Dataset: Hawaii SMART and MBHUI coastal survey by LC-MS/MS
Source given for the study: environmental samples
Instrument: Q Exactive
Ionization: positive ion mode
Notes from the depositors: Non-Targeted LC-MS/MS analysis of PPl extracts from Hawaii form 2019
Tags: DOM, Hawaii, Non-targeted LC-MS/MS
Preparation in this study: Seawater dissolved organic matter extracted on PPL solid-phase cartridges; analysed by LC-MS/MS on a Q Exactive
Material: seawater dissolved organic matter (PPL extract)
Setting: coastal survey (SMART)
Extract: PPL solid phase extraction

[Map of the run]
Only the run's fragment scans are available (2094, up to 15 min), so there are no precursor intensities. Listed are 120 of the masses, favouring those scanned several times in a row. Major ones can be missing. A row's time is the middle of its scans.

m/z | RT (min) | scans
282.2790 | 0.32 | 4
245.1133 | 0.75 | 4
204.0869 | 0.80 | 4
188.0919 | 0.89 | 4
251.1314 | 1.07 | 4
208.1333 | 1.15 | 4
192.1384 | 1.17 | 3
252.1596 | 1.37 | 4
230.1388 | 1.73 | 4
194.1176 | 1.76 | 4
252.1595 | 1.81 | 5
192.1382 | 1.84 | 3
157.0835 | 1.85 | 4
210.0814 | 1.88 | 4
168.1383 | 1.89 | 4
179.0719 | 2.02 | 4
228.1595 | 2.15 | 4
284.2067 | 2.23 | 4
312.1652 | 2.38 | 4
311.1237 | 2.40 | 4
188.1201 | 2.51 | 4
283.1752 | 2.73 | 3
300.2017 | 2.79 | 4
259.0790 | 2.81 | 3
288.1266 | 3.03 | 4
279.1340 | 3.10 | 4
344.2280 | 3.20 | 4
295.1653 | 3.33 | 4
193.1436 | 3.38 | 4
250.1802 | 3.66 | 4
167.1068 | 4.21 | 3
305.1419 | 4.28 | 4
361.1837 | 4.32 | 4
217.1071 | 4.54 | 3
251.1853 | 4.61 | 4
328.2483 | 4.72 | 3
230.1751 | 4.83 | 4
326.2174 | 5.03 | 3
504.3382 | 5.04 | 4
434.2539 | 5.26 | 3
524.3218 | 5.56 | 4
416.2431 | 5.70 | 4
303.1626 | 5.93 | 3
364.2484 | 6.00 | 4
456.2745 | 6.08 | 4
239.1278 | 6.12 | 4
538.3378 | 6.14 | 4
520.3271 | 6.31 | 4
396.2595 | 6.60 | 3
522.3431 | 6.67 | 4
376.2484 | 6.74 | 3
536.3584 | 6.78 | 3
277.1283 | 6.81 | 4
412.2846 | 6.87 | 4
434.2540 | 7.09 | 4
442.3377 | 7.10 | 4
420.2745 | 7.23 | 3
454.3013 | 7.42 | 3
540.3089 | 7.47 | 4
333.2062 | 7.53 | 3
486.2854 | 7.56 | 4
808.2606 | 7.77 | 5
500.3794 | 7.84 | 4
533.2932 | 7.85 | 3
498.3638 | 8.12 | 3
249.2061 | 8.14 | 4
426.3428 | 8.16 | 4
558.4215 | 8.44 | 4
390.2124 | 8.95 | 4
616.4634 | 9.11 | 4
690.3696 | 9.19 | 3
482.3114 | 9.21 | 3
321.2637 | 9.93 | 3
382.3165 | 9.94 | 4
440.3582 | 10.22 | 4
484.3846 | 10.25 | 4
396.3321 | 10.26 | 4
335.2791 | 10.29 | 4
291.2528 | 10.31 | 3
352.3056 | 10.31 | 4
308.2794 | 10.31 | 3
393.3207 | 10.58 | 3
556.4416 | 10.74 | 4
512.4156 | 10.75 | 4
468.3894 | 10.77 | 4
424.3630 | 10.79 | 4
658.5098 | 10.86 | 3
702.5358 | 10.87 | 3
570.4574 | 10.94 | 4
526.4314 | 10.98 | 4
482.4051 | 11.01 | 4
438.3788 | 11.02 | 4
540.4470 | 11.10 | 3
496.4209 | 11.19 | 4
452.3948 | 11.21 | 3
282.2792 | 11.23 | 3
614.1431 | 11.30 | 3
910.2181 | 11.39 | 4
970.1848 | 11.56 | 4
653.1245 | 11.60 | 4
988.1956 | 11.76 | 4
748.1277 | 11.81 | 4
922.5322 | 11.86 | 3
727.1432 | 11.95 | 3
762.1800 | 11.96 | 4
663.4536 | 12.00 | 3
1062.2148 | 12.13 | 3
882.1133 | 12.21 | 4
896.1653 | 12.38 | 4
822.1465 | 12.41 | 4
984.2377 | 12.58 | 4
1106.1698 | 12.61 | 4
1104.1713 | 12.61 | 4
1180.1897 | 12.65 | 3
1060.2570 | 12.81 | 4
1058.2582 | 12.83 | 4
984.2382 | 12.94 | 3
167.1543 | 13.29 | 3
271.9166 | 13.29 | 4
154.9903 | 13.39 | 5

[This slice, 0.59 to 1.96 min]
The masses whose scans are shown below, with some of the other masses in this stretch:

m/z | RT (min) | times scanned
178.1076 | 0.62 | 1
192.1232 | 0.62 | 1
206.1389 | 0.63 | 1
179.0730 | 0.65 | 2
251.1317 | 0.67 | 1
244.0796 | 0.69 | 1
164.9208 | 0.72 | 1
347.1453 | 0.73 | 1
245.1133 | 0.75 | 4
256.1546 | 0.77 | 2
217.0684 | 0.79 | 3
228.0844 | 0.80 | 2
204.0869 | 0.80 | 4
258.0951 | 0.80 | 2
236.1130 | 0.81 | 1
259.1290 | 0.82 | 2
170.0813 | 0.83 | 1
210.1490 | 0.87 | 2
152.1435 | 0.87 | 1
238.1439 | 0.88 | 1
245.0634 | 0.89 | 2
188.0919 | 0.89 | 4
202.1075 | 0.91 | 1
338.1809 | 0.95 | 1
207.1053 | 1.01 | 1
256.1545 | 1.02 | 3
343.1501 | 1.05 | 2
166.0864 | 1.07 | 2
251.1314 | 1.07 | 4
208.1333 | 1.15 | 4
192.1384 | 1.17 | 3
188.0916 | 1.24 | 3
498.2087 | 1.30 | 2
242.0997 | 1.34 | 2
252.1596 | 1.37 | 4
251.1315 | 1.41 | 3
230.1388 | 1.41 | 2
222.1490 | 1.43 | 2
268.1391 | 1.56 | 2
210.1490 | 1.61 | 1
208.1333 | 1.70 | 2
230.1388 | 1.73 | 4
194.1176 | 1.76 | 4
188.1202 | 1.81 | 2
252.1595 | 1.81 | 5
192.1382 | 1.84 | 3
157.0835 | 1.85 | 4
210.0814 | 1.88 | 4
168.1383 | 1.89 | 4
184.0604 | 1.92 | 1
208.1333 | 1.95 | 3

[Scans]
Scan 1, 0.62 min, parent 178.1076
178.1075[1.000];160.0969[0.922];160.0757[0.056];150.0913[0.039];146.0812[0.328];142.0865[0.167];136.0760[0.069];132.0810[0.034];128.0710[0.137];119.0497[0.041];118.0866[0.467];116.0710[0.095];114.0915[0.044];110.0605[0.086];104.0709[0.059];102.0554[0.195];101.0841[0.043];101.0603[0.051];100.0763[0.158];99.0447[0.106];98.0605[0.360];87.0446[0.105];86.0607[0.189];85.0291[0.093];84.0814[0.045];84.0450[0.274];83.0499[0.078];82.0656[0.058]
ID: Likely formula C7H15NO4 ([M+H]+, ion C7H16NO4+). (p = 0.89).
Annotated peaks:
  82.0656 C5H8N+
  83.0499 C5H7O+
  84.0450 C4H6NO+
  84.0814 C5H10N+ loss of C2H6O4
  85.0291 C4H5O2+
  86.0607 C4H8NO+ loss of C3H8O3
  87.0446 C4H7O2+ loss of C3H9NO2
  98.0605 C5H8NO+
  99.0447 C5H7O2+
  100.0763 C5H10NO+ loss of C2H6O3
  101.0603 C5H9O2+ loss of C2H7NO2
  102.0554 C4H8NO2+ loss of C3H8O2
  104.0709 C4H10NO2+ loss of C3H6O2
  110.0605 C6H8NO+
  114.0915 C6H12NO+ loss of CH2O2 + H2O
  116.0710 C5H10NO2+ loss of C2H6O2
  118.0866 C5H12NO2+ loss of C2H4O2
  128.0710 C6H10NO2+
  142.0865 C7H12NO2+ loss of 2 H2O
  146.0812 C6H12NO3+ loss of CH4O
  160.0969 C7H14NO3+ loss of H2O
  178.1075 C7H16NO4+ (precursor)

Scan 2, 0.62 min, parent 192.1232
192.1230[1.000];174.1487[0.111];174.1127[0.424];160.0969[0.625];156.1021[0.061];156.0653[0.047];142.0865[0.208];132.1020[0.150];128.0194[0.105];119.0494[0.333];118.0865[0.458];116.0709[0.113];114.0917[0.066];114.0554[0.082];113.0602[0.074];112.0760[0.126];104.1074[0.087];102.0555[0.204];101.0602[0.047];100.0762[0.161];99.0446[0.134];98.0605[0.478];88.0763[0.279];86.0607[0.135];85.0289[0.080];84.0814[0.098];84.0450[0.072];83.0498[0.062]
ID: Likely formula C8H17NO4 ([M+H]+, ion C8H18NO4+). (p = 0.92).
Annotated peaks:
  83.0498 C5H7O+
  84.0450 C4H6NO+
  84.0814 C5H10N+ loss of C3H8O4
  85.0289 C4H5O2+
  86.0607 C4H8NO+ loss of C4H10O3
  88.0763 C4H10NO+ loss of C4H8O3
  98.0605 C5H8NO+
  99.0446 C5H7O2+
  100.0762 C5H10NO+ loss of C3H8O3
  101.0602 C5H9O2+ loss of C3H9NO2
  102.0555 C4H8NO2+ loss of C4H10O2
  104.1074 C5H14NO+ loss of C3H4O3
  112.0760 C6H10NO+
  113.0602 C6H9O2+
  114.0554 C5H8NO2+
  114.0917 C6H12NO+ loss of C2H6O3
  116.0709 C5H10NO2+ loss of C3H8O2
  118.0865 C5H12NO2+ loss of C3H6O2
  132.1020 C6H14NO2+ loss of C2H4O2
  142.0865 C7H12NO2+
  156.1021 C8H14NO2+ loss of 2 H2O
  160.0969 C7H14NO3+ loss of CH4O
  174.1127 C8H16NO3+ loss of H2O
  192.1230 C8H18NO4+ (precursor)

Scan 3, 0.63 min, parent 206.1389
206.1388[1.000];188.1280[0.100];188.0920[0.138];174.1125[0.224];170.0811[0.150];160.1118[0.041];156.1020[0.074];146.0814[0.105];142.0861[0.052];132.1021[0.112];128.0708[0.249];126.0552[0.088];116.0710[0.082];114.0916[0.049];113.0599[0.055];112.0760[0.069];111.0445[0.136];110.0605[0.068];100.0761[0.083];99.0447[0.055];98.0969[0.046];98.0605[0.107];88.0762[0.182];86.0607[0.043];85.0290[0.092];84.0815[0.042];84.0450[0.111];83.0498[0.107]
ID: The ion is C9H20NO4+. (p = 1.00).
Annotated peaks:
  83.0498 C5H7O+
  84.0450 C4H6NO+
  84.0815 C5H10N+ loss of C4H10O4
  85.0290 C4H5O2+
  86.0607 C4H8NO+ loss of C5H12O3
  88.0762 C4H10NO+ loss of C5H10O3
  98.0605 C5H8NO+
  98.0969 C6H12N+ loss of C3H8O4
  99.0447 C5H7O2+
  100.0761 C5H10NO+ loss of C4H10O3
  110.0605 C6H8NO+
  111.0445 C6H7O2+
  112.0760 C6H10NO+
  113.0599 C6H9O2+
  114.0916 C6H12NO+ loss of C3H8O3
  116.0710 C5H10NO2+ loss of C4H10O2
  126.0552 C6H8NO2+
  128.0708 C6H10NO2+
  132.1021 C6H14NO2+ loss of C3H6O2
  142.0861 C7H12NO2+
  146.0814 C6H12NO3+ loss of C3H8O
  156.1020 C8H14NO2+
  174.1125 C8H16NO3+ loss of CH4O
  188.1280 C9H18NO3+ loss of H2O
  206.1388 C9H20NO4+ (precursor)

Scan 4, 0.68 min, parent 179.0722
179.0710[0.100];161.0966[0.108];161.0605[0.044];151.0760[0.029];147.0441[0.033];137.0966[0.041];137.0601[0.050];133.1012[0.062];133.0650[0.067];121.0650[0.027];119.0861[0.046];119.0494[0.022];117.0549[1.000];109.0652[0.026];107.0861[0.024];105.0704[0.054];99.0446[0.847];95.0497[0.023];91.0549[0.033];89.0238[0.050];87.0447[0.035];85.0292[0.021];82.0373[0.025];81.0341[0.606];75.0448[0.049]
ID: Small ions: 117.0549 C5H9O3+, 105.0704 C8H9+, 99.0446 C5H7O2+, 81.0341 C5H5O+.

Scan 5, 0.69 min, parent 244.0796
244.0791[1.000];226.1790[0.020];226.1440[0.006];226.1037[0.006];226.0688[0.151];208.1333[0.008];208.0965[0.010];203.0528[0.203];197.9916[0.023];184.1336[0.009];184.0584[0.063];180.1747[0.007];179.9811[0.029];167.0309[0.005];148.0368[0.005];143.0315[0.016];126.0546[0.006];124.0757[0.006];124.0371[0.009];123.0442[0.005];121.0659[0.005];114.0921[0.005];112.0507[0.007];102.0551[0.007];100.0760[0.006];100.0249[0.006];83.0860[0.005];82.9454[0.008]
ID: Likely formula C8H15NO6 ([M+Na]+, ion C8H15NNaO6+). (p = 0.93). Class: Organooxygen compounds.
Chance of each structure for C8H15NO6 [M+Na]+:
  N#CCC(O)C(O)C(O)C(O)C(O)CO (in silico), p=15%
  N-Acetyl-D-Mannosamine, CC(=O)NC(C=O)C(O)C(O)C(O)CO, p=13%
  N-acetylglucosamine, CC(=O)NC1C(O)OC(CO)C(O)C1O, p=6%
  other, p=66%
Annotated peaks:
  124.0371 C4H7NNaO2+ loss of C4H8O4
  143.0315 C4H8NaO4+ loss of C4H7NO2
  184.0584 C6H11NNaO4+ loss of C2H4O2
  203.0528 C6H12NaO6+ loss of C2H3N
  226.0688 C8H13NNaO5+ loss of H2O
  244.0791 C8H15NNaO6+ (precursor)

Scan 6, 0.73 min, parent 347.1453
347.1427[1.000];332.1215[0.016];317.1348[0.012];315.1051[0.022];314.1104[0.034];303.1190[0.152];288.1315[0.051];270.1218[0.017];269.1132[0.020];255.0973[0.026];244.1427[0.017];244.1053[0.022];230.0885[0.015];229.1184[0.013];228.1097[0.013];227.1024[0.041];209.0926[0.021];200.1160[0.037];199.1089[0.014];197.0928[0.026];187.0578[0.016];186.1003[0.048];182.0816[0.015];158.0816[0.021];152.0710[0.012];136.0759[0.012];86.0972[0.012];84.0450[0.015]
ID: Ranked ion formulas (unconfirmed): C14H23N2O8+ 0.64. The first would be C14H22N2O8 as [M+H]+. Under C14H23N2O8+: assigned ions: 317.1348 C13H21N2O7+, 303.1190 C12H19N2O7+, 269.1132 C12H17N2O5+, 230.0885 C6H16NO8+, 229.1184 C10H17N2O4+, 227.1024 C10H15N2O4+, 209.0926 C10H13N2O3+, 199.1089 C9H15N2O3+, 197.0928 C9H13N2O3+, 182.0816 C9H12NO3+, 158.0816 C7H12NO3+, 152.0710 C8H10NO2+, 136.0759 C8H10NO+, 86.0972 C5H12N+, 84.0450 C4H6NO+. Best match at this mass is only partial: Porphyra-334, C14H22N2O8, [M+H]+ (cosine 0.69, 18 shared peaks). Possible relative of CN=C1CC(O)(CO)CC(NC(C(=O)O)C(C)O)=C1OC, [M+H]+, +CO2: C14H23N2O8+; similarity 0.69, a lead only.

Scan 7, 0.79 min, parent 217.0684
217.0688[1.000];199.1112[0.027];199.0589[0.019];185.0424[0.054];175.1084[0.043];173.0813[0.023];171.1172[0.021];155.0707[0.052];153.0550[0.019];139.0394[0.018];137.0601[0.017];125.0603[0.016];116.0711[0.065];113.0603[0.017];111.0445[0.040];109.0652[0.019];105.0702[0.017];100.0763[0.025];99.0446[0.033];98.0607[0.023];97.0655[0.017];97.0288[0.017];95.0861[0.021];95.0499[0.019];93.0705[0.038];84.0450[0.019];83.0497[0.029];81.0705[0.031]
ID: Tentative composition C7H14NaO6+. A better scan would help confirm this.

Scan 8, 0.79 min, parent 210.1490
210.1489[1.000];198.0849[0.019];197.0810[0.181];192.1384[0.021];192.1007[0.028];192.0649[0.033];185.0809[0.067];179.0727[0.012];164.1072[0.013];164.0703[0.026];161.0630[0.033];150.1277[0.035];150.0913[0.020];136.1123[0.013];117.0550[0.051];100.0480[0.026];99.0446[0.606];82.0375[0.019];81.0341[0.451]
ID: The ion is C12H20NO2+. (p = 0.98).
Annotated peaks:
  81.0341 C5H5O+ loss of C7H15NO
  99.0446 C5H7O2+ loss of C7H13N
  150.1277 C10H16N+ loss of C2H4O2
  210.1489 C12H20NO2+ (precursor)

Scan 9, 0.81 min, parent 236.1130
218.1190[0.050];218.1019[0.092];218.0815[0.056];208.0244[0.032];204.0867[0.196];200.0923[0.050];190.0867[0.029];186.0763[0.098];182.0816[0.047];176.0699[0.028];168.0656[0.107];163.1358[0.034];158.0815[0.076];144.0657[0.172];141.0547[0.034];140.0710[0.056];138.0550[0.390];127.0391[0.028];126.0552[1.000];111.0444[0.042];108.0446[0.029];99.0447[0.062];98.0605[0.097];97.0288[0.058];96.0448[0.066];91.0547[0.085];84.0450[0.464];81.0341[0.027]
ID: [M+H]+ of C9H17NO6; probably Methyl 2-acetamido-2-deoxy-glucopyranoside, COC1OC(CO)C(O)C(O)C1NC(C)=O or a near isomer. (p = 0.76).
Annotated peaks:
  84.0450 C4H6NO+ loss of C5H12O5
  91.0547 C7H7+
  96.0448 C5H6NO+
  97.0288 C5H5O2+
  98.0605 C5H8NO+ loss of C4H10O5
  99.0447 C5H7O2+ loss of C4H11NO4
  111.0444 C6H7O2+
  126.0552 C6H8NO2+
  138.0550 C7H8NO2+
  140.0710 C7H10NO2+
  144.0657 C6H10NO3+ loss of C3H8O3
  158.0815 C7H12NO3+ loss of C2H6O3
  168.0656 C8H10NO3+
  182.0816 C9H12NO3+ loss of 3 H2O
  186.0763 C8H12NO4+
  200.0923 C9H14NO4+ loss of 2 H2O
  204.0867 C8H14NO5+ loss of CH4O

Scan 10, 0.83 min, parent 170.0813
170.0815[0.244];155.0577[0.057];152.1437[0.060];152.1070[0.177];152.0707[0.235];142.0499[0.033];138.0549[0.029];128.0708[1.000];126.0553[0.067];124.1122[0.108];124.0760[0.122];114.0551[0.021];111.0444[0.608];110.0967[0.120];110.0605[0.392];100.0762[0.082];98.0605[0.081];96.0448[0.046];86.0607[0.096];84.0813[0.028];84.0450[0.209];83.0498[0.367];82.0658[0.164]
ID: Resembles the [M+H]+ spectrum of 2-Acetamidophenol (CC(=O)Nc1ccccc1O, m/z 152.0706); the precursor differs by +H2O. Ion formula C8H12NO3+. The formula is firmer than the structure.
Annotated peaks:
  82.0658 C5H8N+ loss of C3H4O3
  83.0498 C5H7O+ loss of C3H5NO2
  98.0605 C5H8NO+ loss of C3H4O2
  100.0762 C5H10NO+ loss of C3H2O2
  110.0605 C6H8NO+ loss of C2H4O2
  111.0444 C6H7O2+ loss of C2H5NO
  128.0708 C6H10NO2+ loss of C2H2O
  152.0707 C8H10NO2+ loss of H2O
  170.0815 C8H12NO3+ (precursor)

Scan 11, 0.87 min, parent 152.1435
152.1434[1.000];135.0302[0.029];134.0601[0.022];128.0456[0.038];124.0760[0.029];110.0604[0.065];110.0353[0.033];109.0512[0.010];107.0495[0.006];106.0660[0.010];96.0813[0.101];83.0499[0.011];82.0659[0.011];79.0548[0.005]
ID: The ion is C10H18N+.

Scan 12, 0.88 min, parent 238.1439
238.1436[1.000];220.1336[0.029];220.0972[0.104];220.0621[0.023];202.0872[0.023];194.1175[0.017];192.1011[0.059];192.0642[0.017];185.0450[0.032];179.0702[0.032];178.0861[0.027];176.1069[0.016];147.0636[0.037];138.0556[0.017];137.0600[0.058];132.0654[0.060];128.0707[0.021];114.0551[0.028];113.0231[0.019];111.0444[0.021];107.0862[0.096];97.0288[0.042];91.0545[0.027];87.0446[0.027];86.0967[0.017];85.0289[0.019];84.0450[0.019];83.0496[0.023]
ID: Tentative composition C13H20NO3+. (p = 0.88).
Annotated peaks:
  83.0496 C5H7O+ loss of C8H13NO2
  84.0450 C4H6NO+ loss of C9H14O2
  85.0289 C4H5O2+ loss of C9H15NO
  86.0967 C5H12N+ loss of C8H8O3
  87.0446 C4H7O2+ loss of C9H13NO
  91.0545 C7H7+ loss of C6H13NO3
  97.0288 C5H5O2+ loss of C8H15NO
  107.0862 C8H11+ loss of C5H9NO3
  111.0444 C6H7O2+ loss of C7H13NO
  113.0231 C5H5O3+ loss of C8H15N
  114.0551 C5H8NO2+ loss of C8H12O
  128.0707 C6H10NO2+ loss of C7H10O
  132.0654 C5H10NO3+ loss of C8H10
  137.0600 C8H9O2+ loss of C5H11NO
  138.0556 C7H8NO2+ loss of C6H12O
  176.1069 C11H14NO+ loss of C2H6O2
  178.0861 C10H12NO2+ loss of C3H8O
  179.0702 C10H11O3+ loss of C3H9N
  194.1175 C11H16NO2+ loss of C2H4O
  220.1336 C13H18NO2+ loss of H2O
  238.1436 C13H20NO3+ (precursor)

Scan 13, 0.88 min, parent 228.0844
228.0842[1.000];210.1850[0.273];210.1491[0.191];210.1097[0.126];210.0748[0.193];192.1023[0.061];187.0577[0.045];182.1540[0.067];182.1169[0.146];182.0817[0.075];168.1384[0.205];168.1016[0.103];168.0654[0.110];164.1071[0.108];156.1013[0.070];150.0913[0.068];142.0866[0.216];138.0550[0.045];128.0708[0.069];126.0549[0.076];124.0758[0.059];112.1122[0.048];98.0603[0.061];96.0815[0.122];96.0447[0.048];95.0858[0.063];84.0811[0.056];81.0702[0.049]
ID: The ion is C8H15NNaO5+. A better scan would help confirm this.

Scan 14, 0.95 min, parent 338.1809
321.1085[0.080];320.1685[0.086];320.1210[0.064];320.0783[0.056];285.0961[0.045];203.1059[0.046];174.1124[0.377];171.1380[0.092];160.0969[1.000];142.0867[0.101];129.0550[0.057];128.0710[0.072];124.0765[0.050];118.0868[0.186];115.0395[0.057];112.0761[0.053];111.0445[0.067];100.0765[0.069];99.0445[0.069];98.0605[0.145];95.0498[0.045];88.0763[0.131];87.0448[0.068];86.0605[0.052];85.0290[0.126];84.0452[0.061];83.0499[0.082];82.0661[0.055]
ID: The ion is C14H28NO8+. (p = 0.99).
Annotated peaks:
  82.0661 C5H8N+
  83.0499 C5H7O+
  84.0452 C4H6NO+
  85.0290 C4H5O2+
  86.0605 C4H8NO+
  87.0448 C4H7O2+
  88.0763 C4H10NO+
  95.0498 C6H7O+
  98.0605 C5H8NO+
  99.0445 C5H7O2+
  100.0765 C5H10NO+
  111.0445 C6H7O2+
  112.0761 C6H10NO+
  115.0395 C5H7O3+
  118.0868 C5H12NO2+
  124.0765 C7H10NO+
  128.0710 C6H10NO2+
  129.0550 C6H9O3+
  142.0867 C7H12NO2+ loss of C7H16O6
  160.0969 C7H14NO3+ loss of C7H14O5
  171.1380 C10H19O2+ loss of C4H9NO6
  174.1124 C8H16NO3+ loss of C6H12O5

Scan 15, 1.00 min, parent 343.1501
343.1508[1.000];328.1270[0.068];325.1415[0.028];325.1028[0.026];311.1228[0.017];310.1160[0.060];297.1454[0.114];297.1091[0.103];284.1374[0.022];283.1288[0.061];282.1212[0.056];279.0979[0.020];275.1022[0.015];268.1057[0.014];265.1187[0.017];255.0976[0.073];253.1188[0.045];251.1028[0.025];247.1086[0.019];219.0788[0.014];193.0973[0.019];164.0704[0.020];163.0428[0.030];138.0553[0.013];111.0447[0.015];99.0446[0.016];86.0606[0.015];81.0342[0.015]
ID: Likely formula C15H22N2O7 ([M+H]+, ion C15H23N2O7+). (p = 0.97).
Annotated peaks:
  81.0342 C5H5O+
  86.0606 C4H8NO+
  99.0446 C5H7O2+
  111.0447 C6H7O2+
  138.0553 C7H8NO2+
  164.0704 C9H10NO2+ loss of C6H13NO5
  193.0973 C10H13N2O2+ loss of C5H10O5
  247.1086 C13H15N2O3+
  251.1028 C12H15N2O4+ loss of C3H8O3
  253.1188 C12H17N2O4+ loss of C3H6O3
  255.0976 C11H15N2O5+ loss of C4H8O2
  265.1187 C13H17N2O4+ loss of C2H6O3
  268.1057 C12H16N2O5+•
  279.0979 C13H15N2O5+
  282.1212 C13H18N2O5+•
  283.1288 C13H19N2O5+ loss of C2H4O2
  284.1374 C13H20N2O5+•
  297.1091 C13H17N2O6+ loss of C2H6O
  297.1454 C14H21N2O5+ loss of CH2O2
  310.1160 C14H18N2O6+•
  325.1415 C15H21N2O6+ loss of H2O
  328.1270 C14H20N2O7+•
  343.1508 C15H23N2O7+ (precursor)

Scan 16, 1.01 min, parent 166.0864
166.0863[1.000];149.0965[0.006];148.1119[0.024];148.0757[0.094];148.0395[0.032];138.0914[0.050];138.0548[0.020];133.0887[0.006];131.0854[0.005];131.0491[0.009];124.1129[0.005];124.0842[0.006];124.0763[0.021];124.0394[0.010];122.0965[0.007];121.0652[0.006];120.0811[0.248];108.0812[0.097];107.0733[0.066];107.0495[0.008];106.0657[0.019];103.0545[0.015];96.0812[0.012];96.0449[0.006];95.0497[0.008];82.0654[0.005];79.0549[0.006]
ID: The ion is C9H12NO2+. (p = 1.00).
Annotated peaks:
  96.0812 C6H10N+ loss of C3H2O2
  103.0545 C8H7+ loss of CH5NO2
  106.0657 C7H8N+ loss of C2H4O2
  107.0733 C7H9N+•
  108.0812 C7H10N+ loss of C2H2O2
  120.0811 C8H10N+ loss of CH2O2
  124.0394 C6H6NO2+ loss of C3H6
  124.0763 C7H10NO+ loss of C2H2O
  138.0548 C7H8NO2+ loss of C2H4
  138.0914 C8H12NO+ loss of CO
  148.0757 C9H10NO+ loss of H2O
  166.0863 C9H12NO2+ (precursor)

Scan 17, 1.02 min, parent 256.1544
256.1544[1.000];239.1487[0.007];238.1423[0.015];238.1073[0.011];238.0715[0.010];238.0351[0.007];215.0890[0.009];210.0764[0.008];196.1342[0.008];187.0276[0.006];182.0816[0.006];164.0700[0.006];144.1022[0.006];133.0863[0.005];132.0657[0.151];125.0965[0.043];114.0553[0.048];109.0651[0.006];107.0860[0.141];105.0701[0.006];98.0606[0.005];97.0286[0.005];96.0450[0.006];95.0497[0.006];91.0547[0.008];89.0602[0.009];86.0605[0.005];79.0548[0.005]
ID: The ion is C13H22NO4+. (p = 0.98).
Annotated peaks:
  89.0602 C4H9O2+ loss of C9H13NO2
  91.0547 C7H7+ loss of C6H15NO4
  107.0860 C8H11+ loss of C5H11NO4
  114.0553 C5H8NO2+ loss of C8H14O2
  125.0965 C8H13O+ loss of C5H9NO3
  132.0657 C5H10NO3+ loss of C8H12O
  144.1022 C7H14NO2+ loss of C6H8O2
  196.1342 C11H18NO2+ loss of C2H4O2
  256.1544 C13H22NO4+ (precursor)

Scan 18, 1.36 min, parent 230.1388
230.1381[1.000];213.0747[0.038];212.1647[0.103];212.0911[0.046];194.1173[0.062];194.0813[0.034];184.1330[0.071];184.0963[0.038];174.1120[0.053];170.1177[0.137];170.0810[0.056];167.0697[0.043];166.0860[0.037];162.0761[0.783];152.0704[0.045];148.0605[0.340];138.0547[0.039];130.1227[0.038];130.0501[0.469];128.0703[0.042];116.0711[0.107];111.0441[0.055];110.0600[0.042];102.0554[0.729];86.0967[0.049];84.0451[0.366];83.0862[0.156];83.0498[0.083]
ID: Likely formula C11H19NO4 ([M+H]+, ion C11H20NO4+). (p = 0.98). Class: Carboxylic acids and derivatives.
Chance of each structure for C11H19NO4 [M+H]+:
  2-(cyclohexylamino)pentanedioic acid, O=C(O)CCC(NC1CCCCC1)C(=O)O, p=24%
  other, p=76%
Annotated peaks:
  83.0498 C5H7O+ loss of C6H13NO3
  83.0862 C6H11+ loss of C5H9NO4
  84.0451 C4H6NO+ loss of C7H14O3
  86.0967 C5H12N+ loss of C6H8O4
  102.0554 C4H8NO2+ loss of C7H12O2
  110.0600 C6H8NO+ loss of C5H12O3
  111.0441 C6H7O2+ loss of C5H13NO2
  116.0711 C5H10NO2+ loss of C6H10O2
  128.0703 C6H10NO2+ loss of C5H10O2
  130.0501 C5H8NO3+ loss of C6H12O
  130.1227 C7H16NO+ loss of C4H4O3
  148.0605 C5H10NO4+ loss of C6H10
  152.0704 C8H10NO2+
  162.0761 C6H12NO4+ loss of C5H8
  166.0860 C9H12NO2+
  170.0810 C8H12NO3+ loss of C3H8O
  170.1177 C9H16NO2+ loss of C2H4O2
  174.1120 C8H16NO3+ loss of C3H4O
  184.1330 C10H18NO2+ loss of CH2O2
  194.1173 C11H16NO2+ loss of 2 H2O
  230.1381 C11H20NO4+ (precursor)

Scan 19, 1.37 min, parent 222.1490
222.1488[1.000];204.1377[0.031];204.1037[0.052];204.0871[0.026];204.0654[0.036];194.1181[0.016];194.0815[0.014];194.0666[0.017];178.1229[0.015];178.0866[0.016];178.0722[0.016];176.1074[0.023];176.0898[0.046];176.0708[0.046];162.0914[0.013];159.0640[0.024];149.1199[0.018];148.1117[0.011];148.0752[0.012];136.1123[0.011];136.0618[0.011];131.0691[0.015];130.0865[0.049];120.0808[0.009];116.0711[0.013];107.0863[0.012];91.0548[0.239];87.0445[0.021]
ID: The ion is C13H20NO2+. A better scan would help confirm this. (p = 0.97).
Annotated peaks:
  87.0445 C4H7O2+ loss of C9H13N
  91.0548 C7H7+ loss of C6H13NO2
  107.0863 C8H11+ loss of C5H9NO2
  116.0711 C5H10NO2+ loss of C8H10
  130.0865 C6H12NO2+ loss of C7H8
  136.1123 C9H14N+ loss of C4H6O2
  148.0752 C9H10NO+ loss of C4H10O
  148.1117 C10H14N+ loss of C3H6O2
  162.0914 C10H12NO+ loss of C3H8O
  176.1074 C11H14NO+ loss of C2H6O
  178.0866 C10H12NO2+ loss of C3H8
  178.1229 C11H16NO+ loss of C2H4O
  194.1181 C11H16NO2+ loss of C2H4
  222.1488 C13H20NO2+ (precursor)

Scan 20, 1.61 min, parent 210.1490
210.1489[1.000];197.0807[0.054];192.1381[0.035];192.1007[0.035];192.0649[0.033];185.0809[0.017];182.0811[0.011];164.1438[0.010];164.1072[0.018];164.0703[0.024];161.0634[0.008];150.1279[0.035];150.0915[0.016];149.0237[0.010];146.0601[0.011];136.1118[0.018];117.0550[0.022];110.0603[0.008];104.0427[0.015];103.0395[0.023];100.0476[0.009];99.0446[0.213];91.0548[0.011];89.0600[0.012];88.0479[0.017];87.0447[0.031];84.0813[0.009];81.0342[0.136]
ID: The ion is C12H20NO2+. (p = 0.98).
Annotated peaks:
  81.0342 C5H5O+ loss of C7H15NO
  84.0813 C5H10N+ loss of C7H10O2
  87.0447 C4H7O2+ loss of C8H13N
  91.0548 C7H7+ loss of C5H13NO2
  99.0446 C5H7O2+ loss of C7H13N
  136.1118 C9H14N+ loss of C3H6O2
  150.0915 C9H12NO+ loss of C3H8O
  150.1279 C10H16N+ loss of C2H4O2
  164.1072 C10H14NO+ loss of C2H6O
  164.1438 C11H18N+ loss of CH2O2
  192.1381 C12H18NO+ loss of H2O
  210.1489 C12H20NO2+ (precursor)

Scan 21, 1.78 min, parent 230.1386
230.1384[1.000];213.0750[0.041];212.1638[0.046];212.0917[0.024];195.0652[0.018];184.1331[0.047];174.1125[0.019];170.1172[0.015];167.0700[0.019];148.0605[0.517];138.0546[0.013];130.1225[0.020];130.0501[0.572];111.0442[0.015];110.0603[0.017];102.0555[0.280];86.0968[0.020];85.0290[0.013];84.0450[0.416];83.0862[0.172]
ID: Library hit: O=C(O)CCC(NC1CCCCC1)C(=O)O; C11H19NO4; [M+H]+. Regioisomers cannot be ruled out by MS2.
Annotated peaks:
  83.0862 C6H11+ from *C1CCCCC1
  84.0450 C4H6NO+ loss of C7H14O3
  102.0555 C4H8NO2+ loss of C7H12O2
  130.0501 C5H8NO3+ loss of C6H12O
  148.0605 C5H10NO4+ from *NC(CCC(=O)O)C(=O)O
  184.1331 C10H18NO2+ loss of CH2O2
  230.1384 C11H20NO4+ (precursor)

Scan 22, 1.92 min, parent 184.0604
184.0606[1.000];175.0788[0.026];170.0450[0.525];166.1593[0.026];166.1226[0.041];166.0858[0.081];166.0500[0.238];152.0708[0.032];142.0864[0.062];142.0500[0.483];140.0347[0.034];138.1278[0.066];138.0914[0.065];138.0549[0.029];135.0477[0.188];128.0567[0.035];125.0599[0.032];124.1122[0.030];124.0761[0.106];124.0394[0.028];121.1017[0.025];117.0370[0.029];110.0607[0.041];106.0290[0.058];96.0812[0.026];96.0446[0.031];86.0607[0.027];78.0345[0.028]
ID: Likely formula C8H9NO4 ([M+H]+, ion C8H10NO4+). (p = 0.81).
Annotated peaks:
  78.0345 C5H4N+ loss of C3H6O4
  86.0607 C4H8NO+ loss of C4H2O3
  96.0446 C5H6NO+ loss of C3H4O3
  96.0812 C6H10N+ loss of C2O4
  106.0290 C6H4NO+ loss of C2H6O3
  110.0607 C6H8NO+ loss of C2H2O3
  124.0394 C6H6NO2+ loss of C2H4O2
  125.0599 C7H9O2+ loss of CHNO2
  138.0549 C7H8NO2+ loss of CH2O2
  140.0347 C6H6NO3+ loss of C2H4O
  142.0500 C6H8NO3+ loss of C2H2O
  166.0500 C8H8NO3+ loss of H2O
  170.0450 C7H8NO4+ loss of CH2
  184.0606 C8H10NO4+ (precursor)

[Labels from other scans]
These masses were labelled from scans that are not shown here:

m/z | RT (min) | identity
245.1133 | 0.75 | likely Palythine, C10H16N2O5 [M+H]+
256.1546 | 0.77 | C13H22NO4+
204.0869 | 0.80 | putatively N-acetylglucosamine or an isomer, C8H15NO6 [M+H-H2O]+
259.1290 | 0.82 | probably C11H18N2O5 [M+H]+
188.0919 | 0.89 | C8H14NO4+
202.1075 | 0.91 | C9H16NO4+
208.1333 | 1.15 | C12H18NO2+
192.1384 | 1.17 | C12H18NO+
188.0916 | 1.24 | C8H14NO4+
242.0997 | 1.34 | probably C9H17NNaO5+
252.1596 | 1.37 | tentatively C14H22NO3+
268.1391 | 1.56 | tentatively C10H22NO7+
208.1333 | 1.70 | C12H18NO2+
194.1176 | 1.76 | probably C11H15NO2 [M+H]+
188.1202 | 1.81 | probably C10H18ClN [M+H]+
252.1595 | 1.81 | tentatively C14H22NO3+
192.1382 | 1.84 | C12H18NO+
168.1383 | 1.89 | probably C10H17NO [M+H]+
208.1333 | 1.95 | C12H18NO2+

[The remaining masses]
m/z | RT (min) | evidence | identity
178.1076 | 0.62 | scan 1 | probably C7H15NO4 [M+H]+
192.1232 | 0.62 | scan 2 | probably C8H17NO4 [M+H]+
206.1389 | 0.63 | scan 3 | C9H20NO4+
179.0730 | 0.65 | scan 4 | unlabelled
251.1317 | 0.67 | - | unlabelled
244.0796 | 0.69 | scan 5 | probably C8H15NO6 [M+Na]+
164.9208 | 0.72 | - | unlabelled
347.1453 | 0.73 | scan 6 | unlabelled
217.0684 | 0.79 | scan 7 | tentatively C7H14NaO6+
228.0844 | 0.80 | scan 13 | probably C8H15NNaO5+
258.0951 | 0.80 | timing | probably [M+Na]+ of the molecule that gives 236.1130 (likely Methyl 2-acetamido-2-deoxy-glucopyranoside or an isomer)
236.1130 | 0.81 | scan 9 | likely Methyl 2-acetamido-2-deoxy-glucopyranoside or an isomer, C9H17NO6 [M+H]+
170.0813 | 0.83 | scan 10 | C8H12NO3+
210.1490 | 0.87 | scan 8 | C12H20NO2+
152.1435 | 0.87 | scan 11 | probably C10H18N+
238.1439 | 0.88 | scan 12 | tentatively C13H20NO3+
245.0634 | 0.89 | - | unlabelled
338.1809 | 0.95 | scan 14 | C14H28NO8+
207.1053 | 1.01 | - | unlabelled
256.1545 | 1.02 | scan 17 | C13H22NO4+
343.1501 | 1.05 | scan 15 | probably C15H22N2O7 [M+H]+
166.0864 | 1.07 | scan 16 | C9H12NO2+
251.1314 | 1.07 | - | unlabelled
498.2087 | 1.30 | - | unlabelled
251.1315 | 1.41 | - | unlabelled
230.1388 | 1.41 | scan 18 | probably C11H19NO4 [M+H]+
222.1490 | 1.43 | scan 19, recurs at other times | probably C13H20NO2+ (perhaps background, or a peak's tail)
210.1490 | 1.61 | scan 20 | C12H20NO2+
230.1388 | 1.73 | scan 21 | putatively O=C(O)CCC(NC1CCCCC1)C(=O)O, C11H19NO4 [M+H]+
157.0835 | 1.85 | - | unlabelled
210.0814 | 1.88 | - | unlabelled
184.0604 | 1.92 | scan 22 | probably C8H9NO4 [M+H]+

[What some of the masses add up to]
- At 0.81 min, 2 masses probably come from one molecule, likely Methyl 2-acetamido-2-deoxy-glucopyranoside or an isomer (C9H17NO6): 236.1130 [M+H]+ and 258.0951 [M+Na]+.